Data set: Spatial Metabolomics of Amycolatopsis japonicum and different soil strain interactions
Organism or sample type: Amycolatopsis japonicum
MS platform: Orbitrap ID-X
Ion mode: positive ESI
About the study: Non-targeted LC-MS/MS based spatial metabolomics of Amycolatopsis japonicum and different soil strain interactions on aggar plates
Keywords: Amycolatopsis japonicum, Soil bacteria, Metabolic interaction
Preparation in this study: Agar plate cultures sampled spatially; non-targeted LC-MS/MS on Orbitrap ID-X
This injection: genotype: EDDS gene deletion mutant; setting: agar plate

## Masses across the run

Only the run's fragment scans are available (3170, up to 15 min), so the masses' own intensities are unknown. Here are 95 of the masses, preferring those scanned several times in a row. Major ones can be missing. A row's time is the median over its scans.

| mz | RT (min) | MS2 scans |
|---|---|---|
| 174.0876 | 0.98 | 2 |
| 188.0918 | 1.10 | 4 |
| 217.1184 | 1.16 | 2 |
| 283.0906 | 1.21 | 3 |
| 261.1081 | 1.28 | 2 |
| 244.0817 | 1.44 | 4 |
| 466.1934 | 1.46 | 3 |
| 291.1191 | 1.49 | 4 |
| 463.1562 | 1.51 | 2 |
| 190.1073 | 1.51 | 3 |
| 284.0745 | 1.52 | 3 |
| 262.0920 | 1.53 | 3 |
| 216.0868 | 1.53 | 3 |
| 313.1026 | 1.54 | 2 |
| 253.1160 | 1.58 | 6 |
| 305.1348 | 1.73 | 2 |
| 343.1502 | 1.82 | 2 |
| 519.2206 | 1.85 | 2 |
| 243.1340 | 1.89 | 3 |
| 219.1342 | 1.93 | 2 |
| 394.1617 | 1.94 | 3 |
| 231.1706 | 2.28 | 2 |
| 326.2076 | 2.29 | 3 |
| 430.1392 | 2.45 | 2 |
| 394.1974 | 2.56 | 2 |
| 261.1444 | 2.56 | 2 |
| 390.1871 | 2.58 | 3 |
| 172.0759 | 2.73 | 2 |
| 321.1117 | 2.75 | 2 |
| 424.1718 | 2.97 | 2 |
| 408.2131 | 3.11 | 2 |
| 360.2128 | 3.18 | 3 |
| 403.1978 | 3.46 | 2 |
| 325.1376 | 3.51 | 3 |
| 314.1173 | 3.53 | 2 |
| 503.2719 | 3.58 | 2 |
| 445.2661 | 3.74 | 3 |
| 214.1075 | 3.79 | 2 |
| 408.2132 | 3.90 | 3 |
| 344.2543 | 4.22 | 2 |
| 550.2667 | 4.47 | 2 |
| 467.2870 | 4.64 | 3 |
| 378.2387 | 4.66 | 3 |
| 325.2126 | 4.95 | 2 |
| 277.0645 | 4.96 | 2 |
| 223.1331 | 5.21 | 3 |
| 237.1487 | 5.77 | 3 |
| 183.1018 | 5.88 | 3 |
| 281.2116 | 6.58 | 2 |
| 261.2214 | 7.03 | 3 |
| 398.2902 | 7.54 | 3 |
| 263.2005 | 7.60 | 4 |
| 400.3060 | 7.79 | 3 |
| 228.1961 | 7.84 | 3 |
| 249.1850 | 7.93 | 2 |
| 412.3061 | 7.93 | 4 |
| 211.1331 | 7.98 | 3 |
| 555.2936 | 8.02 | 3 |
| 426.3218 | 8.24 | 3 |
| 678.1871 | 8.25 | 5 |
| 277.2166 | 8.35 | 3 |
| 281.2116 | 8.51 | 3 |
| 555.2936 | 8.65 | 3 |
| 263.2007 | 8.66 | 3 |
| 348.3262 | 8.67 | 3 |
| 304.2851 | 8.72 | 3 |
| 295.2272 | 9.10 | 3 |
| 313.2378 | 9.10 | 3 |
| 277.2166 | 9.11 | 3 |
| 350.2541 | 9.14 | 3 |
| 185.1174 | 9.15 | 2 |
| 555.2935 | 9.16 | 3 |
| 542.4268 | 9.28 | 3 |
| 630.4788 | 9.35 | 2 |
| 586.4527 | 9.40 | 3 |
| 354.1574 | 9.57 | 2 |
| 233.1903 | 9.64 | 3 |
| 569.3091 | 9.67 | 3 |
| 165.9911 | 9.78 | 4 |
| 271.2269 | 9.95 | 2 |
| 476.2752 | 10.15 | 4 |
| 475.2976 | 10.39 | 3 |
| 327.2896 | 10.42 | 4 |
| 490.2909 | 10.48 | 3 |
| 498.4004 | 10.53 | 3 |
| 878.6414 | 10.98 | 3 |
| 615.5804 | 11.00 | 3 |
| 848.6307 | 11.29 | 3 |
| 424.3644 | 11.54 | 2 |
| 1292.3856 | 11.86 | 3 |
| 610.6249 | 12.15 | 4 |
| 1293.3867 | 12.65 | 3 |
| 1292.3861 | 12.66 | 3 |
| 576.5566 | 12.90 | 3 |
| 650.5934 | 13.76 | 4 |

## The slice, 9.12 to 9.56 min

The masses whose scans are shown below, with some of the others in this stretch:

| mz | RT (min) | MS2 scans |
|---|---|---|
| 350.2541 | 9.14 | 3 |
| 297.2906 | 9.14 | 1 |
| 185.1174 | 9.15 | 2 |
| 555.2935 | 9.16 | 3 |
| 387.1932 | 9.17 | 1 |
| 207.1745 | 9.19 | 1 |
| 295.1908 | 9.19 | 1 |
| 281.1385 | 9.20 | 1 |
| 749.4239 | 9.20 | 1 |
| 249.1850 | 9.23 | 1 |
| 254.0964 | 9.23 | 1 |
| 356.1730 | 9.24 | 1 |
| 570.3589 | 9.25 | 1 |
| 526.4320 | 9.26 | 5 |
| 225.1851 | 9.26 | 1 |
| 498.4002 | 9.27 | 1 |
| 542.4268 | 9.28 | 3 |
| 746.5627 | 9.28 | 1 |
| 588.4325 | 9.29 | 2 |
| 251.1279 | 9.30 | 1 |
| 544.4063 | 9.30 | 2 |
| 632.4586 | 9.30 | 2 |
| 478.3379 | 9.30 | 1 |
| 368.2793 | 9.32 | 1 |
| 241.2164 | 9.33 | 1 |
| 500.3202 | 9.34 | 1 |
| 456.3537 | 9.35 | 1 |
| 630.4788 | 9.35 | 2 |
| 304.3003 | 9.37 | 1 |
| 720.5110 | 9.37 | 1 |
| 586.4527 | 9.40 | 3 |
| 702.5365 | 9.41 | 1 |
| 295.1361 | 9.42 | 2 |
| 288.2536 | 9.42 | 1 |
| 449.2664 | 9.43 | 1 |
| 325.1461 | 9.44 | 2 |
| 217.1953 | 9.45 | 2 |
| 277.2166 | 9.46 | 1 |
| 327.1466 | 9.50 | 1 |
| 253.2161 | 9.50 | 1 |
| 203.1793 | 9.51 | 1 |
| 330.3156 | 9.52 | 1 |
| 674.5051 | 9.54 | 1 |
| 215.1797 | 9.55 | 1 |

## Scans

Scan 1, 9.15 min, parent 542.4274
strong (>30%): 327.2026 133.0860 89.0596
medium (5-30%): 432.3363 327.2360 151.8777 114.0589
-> Ion C27H60NO9+, likely [M+NH4]+ of C27H56O9; structure open. (p = 0.81).
Peaks:
- 133.0860 C6H13O3+
- 89.0596 C4H9O2+
Chance of each structure for C27H56O9 [M+NH4]+:
- 0.13 CCCCCCCCCCCOCCOCCOCCOCCOCCOCCOCCOCCO
- 0.87 none of these

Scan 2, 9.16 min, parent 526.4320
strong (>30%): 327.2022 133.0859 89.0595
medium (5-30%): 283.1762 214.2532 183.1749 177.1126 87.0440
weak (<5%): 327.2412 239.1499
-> Ion C27H60NO8+, likely [M+NH4]+ of C27H56O8; structure open. (p = 0.87).
Peaks:
- 327.2022 C14H31O8+
- 214.2532 C14H32N+
- 183.1749 C12H23O+
- 87.0440 C4H7O2+
Chance of each structure for C27H56O8 [M+NH4]+:
- 0.18 CCCCCCCCCCCCCOCCOCCOCCOCCOCCOCCOCCO
- 0.06 CCCCCCCCCCCC(C)OCCOCCOCCOCCOCCOCCOCCO (in silico)
- 0.76 none of these

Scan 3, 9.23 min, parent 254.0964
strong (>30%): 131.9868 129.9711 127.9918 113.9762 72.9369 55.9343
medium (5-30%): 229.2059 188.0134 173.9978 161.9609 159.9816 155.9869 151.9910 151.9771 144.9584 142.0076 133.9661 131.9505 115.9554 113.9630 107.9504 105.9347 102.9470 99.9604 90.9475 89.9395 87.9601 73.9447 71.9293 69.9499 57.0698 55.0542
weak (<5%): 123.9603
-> By mass alone: 57.0698 C4H9+, 55.0542 C4H7+.

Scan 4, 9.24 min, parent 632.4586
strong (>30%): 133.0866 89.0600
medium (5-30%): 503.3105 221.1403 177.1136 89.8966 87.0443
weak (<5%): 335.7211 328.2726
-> Tentatively CCCCCCCCOCCOCCOCCOCCOCCOCCOCCOCCOCCOCCOCCO (C30H62O12, [M+NH4]+). (p = 0.60).
Peaks:
- 133.0866 C6H13O3+
- 89.0600 C4H9O2+
- 87.0443 C4H7O2+
Chance of each structure for C30H62O12 [M+NH4]+:
- 0.60 CCCCCCCCOCCOCCOCCOCCOCCOCCOCCOCCOCCOCCOCCO
- 0.40 none of these

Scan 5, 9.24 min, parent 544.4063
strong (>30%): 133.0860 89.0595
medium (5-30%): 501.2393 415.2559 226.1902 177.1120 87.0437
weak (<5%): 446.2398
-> Tentatively CCCCCCCCOCCOCCOCCOCCOCCOCCOCCOCCOCCO (C26H54O10, [M+NH4]+). (p = 0.64).
Peaks:
- 177.1120 C8H17O4+
- 133.0860 C6H13O3+
- 89.0595 C4H9O2+
- 87.0437 C4H7O2+
Chance of each structure for C26H54O10 [M+NH4]+:
- 0.64 CCCCCCCCOCCOCCOCCOCCOCCOCCOCCOCCOCCO
- 0.04 CCCCC(CC)COCCOCCOCCOCCOCCOCCOCCOCCOCCO
- 0.32 none of these

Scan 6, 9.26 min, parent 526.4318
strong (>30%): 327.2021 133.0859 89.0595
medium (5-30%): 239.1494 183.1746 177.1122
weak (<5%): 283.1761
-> Ion C27H60NO8+, likely [M+NH4]+ of C27H56O8; structure open. (p = 0.88).
Peaks:
- 327.2021 C14H31O8+
- 239.1494 C10H23O6+
- 183.1746 C12H23O+
Chance of each structure for C27H56O8 [M+NH4]+:
- 0.18 CCCCCCCCCCCCCOCCOCCOCCOCCOCCOCCOCCO
- 0.06 CCCCCCCCCCCC(C)OCCOCCOCCOCCOCCOCCOCCO (in silico)
- 0.76 none of these

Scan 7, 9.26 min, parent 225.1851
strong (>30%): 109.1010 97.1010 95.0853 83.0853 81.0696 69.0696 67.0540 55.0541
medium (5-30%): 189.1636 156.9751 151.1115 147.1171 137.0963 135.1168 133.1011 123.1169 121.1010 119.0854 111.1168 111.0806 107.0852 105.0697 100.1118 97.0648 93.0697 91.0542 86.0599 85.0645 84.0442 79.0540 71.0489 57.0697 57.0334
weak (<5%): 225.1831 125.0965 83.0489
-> The ion is C14H25O2+. (p = 1.00).
Peaks:
- 225.1831 C14H25O2+ precursor
- 189.1636 C14H21+ loss of 2 H2O
- 151.1115 C10H15O+ loss of C4H10O
- 147.1171 C11H15+
- 137.0963 C9H13O+ loss of C5H12O
- 135.1168 C10H15+ loss of C4H10O2
- 125.0965 C8H13O+
- 123.1169 C9H15+
- 121.1010 C9H13+
- 119.0854 C9H11+
- 111.1168 C8H15+
- 111.0806 C7H11O+
- 109.1010 C8H13+
- 107.0852 C8H11+
- 105.0697 C8H9+
- 97.1010 C7H13+
- 97.0648 C6H9O+
- 95.0853 C7H11+
- 93.0697 C7H9+
- 91.0542 C7H7+
- 85.0645 C5H9O+
- 83.0853 C6H11+
- 83.0489 C5H7O+
- 81.0696 C6H9+
- 79.0540 C6H7+
- 71.0489 C4H7O+
- 69.0696 C5H9+
- 67.0540 C5H7+
- 57.0697 C4H9+
- 57.0334 C3H5O+
- 55.0541 C4H7+

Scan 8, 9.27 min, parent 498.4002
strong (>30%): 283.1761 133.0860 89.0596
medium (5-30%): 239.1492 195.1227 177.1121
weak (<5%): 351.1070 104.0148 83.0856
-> Tentative composition C25H56NO8+. (p = 0.67).
Peaks:
- 239.1492 C10H23O6+
- 195.1227 C8H19O5+
- 177.1121 C8H17O4+
- 133.0860 C6H13O3+
- 89.0596 C4H9O2+
- 83.0856 C6H11+
Chance of each structure for C25H52O8 [M+NH4]+:
- 0.09 OCCCCCCCCCCCCCOCCOCCOCCOCCOCCOCCO (in silico)
- 0.03 CCCCCCCCCCCC(O)COCCOCCOCCOCCOCCOCCO (in silico)
- 0.88 none of these

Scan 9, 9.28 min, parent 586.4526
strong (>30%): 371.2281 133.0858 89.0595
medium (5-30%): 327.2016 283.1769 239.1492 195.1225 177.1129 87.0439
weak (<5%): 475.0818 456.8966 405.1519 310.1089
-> Ion C29H64NO10+, likely [M+NH4]+ of C29H60O10; structure open. (p = 0.84).
Peaks:
- 371.2281 C16H35O9+
- 327.2016 C14H31O8+
- 239.1492 C10H23O6+
- 195.1225 C8H19O5+
- 177.1129 C8H17O4+
- 133.0858 C6H13O3+
- 89.0595 C4H9O2+
- 87.0439 C4H7O2+

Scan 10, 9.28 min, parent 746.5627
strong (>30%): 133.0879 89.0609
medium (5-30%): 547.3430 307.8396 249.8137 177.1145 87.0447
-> Tentative composition C37H80NO13+. The call may need more than this one scan.

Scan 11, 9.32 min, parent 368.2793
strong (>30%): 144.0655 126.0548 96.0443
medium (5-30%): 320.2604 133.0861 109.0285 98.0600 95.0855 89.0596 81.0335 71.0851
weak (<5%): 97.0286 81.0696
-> Ion C21H38NO4+, likely [M+H-2H2O]+ of C21H41NO6; structure open. (p = 0.70).
Peaks:
- 144.0655 C6H10NO3+
- 126.0548 C6H8NO2+
- 109.0285 C6H5O2+
- 98.0600 C5H8NO+
- 97.0286 C5H5O2+
- 96.0443 C5H6NO+
- 95.0855 C7H11+
- 81.0696 C6H9+
- 81.0335 C5H5O+
- 71.0851 C5H11+

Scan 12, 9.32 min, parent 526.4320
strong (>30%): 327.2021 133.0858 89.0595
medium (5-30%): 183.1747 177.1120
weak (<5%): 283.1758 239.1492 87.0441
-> Ion C27H60NO8+, likely [M+NH4]+ of C27H56O8; structure open. (p = 0.88).
Peaks:
- 327.2021 C14H31O8+
- 283.1758 C12H27O7+
- 239.1492 C10H23O6+
- 183.1747 C12H23O+
- 87.0441 C4H7O2+
Chance of each structure for C27H56O8 [M+NH4]+:
- 0.18 CCCCCCCCCCCCCOCCOCCOCCOCCOCCOCCOCCO
- 0.06 CCCCCCCCCCCC(C)OCCOCCOCCOCCOCCOCCOCCO (in silico)
- 0.76 none of these

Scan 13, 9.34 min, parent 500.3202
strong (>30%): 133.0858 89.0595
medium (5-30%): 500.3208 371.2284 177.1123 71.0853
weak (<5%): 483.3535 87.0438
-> Tentative formulas, best first: C24H47NNaO8+ 0.28. By mass alone: 133.0858 C6H13O3+, 89.0595 C4H9O2+, 71.0853 C5H11+. Possible markers: 133.0858 (polyethylene glycol unit), 89.0595 (polyethylene glycol unit).

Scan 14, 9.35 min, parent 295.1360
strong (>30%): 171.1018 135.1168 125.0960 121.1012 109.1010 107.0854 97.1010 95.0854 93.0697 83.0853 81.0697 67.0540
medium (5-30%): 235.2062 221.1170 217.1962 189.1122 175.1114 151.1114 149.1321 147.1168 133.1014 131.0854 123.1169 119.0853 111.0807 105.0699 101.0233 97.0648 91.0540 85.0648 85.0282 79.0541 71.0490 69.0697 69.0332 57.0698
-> Tentative formulas, best first: C16H23O3S+ 0.76. If C16H23O3S+: assigned ions: 221.1170 C13H17O3+, 175.1114 C12H15O+, 171.1018 C9H15O3+, 151.1114 C10H15O+, 149.1321 C11H17+, 147.1168 C11H15+, 135.1168 C10H15+, 133.1014 C10H13+, 131.0854 C10H11+, 125.0960 C8H13O+, 123.1169 C9H15+, 121.1012 C9H13+, 119.0853 C9H11+, 111.0807 C7H11O+, 109.1010 C8H13+, 107.0854 C8H11+, 105.0699 C8H9+, 101.0233 C4H5O3+, 97.1010 C7H13+, 97.0648 C6H9O+, 95.0854 C7H11+, 93.0697 C7H9+, 91.0540 C7H7+, 85.0648 C5H9O+, 85.0282 C4H5O2+, 83.0853 C6H11+, 81.0697 C6H9+, 79.0541 C6H7+, 71.0490 C4H7O+, 69.0697 C5H9+, 69.0332 C4H5O+, 67.0540 C5H7+, 57.0698 C4H9+.

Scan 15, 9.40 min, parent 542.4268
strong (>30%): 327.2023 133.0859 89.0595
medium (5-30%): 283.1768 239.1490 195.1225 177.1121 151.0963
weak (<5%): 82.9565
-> Ion C27H60NO9+, likely [M+NH4]+ of C27H56O9; structure open. (p = 0.83).
Peaks:
- 327.2023 C14H31O8+
- 239.1490 C10H23O6+
- 195.1225 C8H19O5+
- 177.1121 C8H17O4+
- 151.0963 C6H15O4+
- 133.0859 C6H13O3+
- 89.0595 C4H9O2+
Chance of each structure for C27H56O9 [M+NH4]+:
- 0.14 CCCCCCCCCCCOCCOCCOCCOCCOCCOCCOCCOCCO
- 0.86 none of these

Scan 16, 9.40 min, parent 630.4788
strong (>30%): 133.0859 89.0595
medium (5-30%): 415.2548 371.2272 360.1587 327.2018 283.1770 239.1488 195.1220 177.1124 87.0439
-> Ion C31H68NO11+, likely [M+NH4]+ of C31H64O11; structure open. (p = 0.82).
Peaks:
- 415.2548 C18H39O10+
- 371.2272 C16H35O9+
- 327.2018 C14H31O8+
- 283.1770 C15H25NO4+•
- 239.1488 C10H23O6+
- 195.1220 C8H19O5+
- 177.1124 C8H17O4+
- 133.0859 C6H13O3+
- 89.0595 C4H9O2+
- 87.0439 C4H7O2+
Chance of each structure for C31H64O11 [M+NH4]+:
- 0.35 CCCCCCCCCCCOCCOCCOCCOCCOCCOCCOCCOCCOCCOCCO
- 0.07 CCCCCC(CCCCC)OCCOCCOCCOCCOCCOCCOCCOCCOCCOCCO
- 0.58 none of these

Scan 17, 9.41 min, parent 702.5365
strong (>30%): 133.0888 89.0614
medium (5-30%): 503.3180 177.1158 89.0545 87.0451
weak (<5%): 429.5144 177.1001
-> Tentative composition C35H76NO12+. Some main peaks are unassigned, so the spectrum may be mixed.

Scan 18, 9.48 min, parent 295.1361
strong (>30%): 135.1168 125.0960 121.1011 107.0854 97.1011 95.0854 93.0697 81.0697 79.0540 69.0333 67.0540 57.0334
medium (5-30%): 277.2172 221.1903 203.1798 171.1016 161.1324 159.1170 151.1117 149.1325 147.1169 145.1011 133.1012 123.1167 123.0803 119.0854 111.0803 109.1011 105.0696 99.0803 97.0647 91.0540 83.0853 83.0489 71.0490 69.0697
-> Tentative formulas, best first: C16H23O3S+ 0.83. If C16H23O3S+: assigned product ions: 203.1798 C15H23+, 171.1016 C9H15O3+, 161.1324 C12H17+, 159.1170 C12H15+, 151.1117 C10H15O+, 149.1325 C11H17+, 147.1169 C11H15+, 145.1011 C11H13+, 135.1168 C10H15+, 133.1012 C10H13+, 125.0960 C8H13O+, 123.1167 C9H15+, 123.0803 C8H11O+, 121.1011 C9H13+, 119.0854 C9H11+, 111.0803 C7H11O+, 109.1011 C8H13+, 107.0854 C8H11+, 105.0696 C8H9+, 99.0803 C6H11O+, 97.1011 C7H13+, 97.0647 C6H9O+, 95.0854 C7H11+, 93.0697 C7H9+, 91.0540 C7H7+, 83.0853 C6H11+, 83.0489 C5H7O+, 81.0697 C6H9+, 79.0540 C6H7+, 71.0490 C4H7O+, 69.0697 C5H9+, 69.0333 C4H5O+, 67.0540 C5H7+, 57.0334 C3H5O+.

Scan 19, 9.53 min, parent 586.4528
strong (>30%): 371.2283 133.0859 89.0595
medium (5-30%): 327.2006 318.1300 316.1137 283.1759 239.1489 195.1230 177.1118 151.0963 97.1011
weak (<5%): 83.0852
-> Ion C29H64NO10+, likely [M+NH4]+ of C29H60O10; structure open. (p = 0.83).
Peaks:
- 371.2283 C16H35O9+
- 327.2006 C14H31O8+
- 283.1759 C12H27O7+
- 239.1489 C10H23O6+
- 195.1230 C8H19O5+
- 177.1118 C8H17O4+
- 151.0963 C6H15O4+
- 133.0859 C6H13O3+
- 97.1011 C7H13+
- 89.0595 C4H9O2+
- 83.0852 C6H11+

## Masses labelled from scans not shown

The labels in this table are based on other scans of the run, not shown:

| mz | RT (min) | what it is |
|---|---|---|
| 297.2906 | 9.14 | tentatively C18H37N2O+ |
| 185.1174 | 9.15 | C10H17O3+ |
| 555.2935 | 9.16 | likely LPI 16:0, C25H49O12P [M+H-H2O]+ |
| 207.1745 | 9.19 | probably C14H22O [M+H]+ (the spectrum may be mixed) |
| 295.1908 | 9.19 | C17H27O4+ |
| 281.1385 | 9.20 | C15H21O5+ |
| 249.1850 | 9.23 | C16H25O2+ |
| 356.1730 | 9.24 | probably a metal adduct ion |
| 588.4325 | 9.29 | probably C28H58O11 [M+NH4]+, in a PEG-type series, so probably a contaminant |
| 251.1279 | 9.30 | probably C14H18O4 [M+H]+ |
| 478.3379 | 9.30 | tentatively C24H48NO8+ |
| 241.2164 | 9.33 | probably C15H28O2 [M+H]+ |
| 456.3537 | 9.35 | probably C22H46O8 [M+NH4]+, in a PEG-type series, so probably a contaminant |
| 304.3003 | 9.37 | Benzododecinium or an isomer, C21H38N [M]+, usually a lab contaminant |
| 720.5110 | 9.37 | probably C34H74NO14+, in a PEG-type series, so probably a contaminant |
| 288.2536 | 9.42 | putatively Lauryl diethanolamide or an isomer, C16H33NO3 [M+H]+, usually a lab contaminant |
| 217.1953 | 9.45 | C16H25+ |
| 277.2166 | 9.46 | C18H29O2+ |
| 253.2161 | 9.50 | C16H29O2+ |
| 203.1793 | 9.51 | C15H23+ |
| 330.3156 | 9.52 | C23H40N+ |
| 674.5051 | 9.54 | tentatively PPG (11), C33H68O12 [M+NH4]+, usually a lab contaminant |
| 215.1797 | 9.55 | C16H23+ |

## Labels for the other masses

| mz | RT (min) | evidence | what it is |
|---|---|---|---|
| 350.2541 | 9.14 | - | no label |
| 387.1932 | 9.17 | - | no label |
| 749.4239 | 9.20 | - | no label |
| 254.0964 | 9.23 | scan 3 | no label |
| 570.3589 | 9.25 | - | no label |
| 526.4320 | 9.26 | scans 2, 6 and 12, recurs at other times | probably C27H56O8 [M+NH4]+ (perhaps background, or a peak's tail) |
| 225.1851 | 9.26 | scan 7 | C14H25O2+ |
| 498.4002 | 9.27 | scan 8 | tentatively C25H56NO8+, in a PEG-type series, so probably a contaminant |
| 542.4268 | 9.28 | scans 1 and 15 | probably C27H56O9 [M+NH4]+, in a PEG-type series, so probably a contaminant |
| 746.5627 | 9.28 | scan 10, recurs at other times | tentatively C37H80NO13+ (perhaps background, or a peak's tail) |
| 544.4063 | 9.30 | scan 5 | tentatively CCCCCCCCOCCOCCOCCOCCOCCOCCOCCOCCOCCO, C26H54O10 [M+NH4]+, usually a lab contaminant |
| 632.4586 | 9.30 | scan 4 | tentatively CCCCCCCCOCCOCCOCCOCCOCCOCCOCCOCCOCCOCCOCCO, C30H62O12 [M+NH4]+, usually a lab contaminant |
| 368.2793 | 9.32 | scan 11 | probably C21H41NO6 [M+H-2H2O]+ |
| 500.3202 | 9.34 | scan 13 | no label |
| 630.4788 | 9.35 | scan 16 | probably C31H64O11 [M+NH4]+, in a PEG-type series, so probably a contaminant |
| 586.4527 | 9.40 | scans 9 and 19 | probably C29H60O10 [M+NH4]+, in a PEG-type series, so probably a contaminant |
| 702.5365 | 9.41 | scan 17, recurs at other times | tentatively C35H76NO12+ (the spectrum may be mixed) (perhaps background, or a peak's tail) |
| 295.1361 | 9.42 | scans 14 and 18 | no label |
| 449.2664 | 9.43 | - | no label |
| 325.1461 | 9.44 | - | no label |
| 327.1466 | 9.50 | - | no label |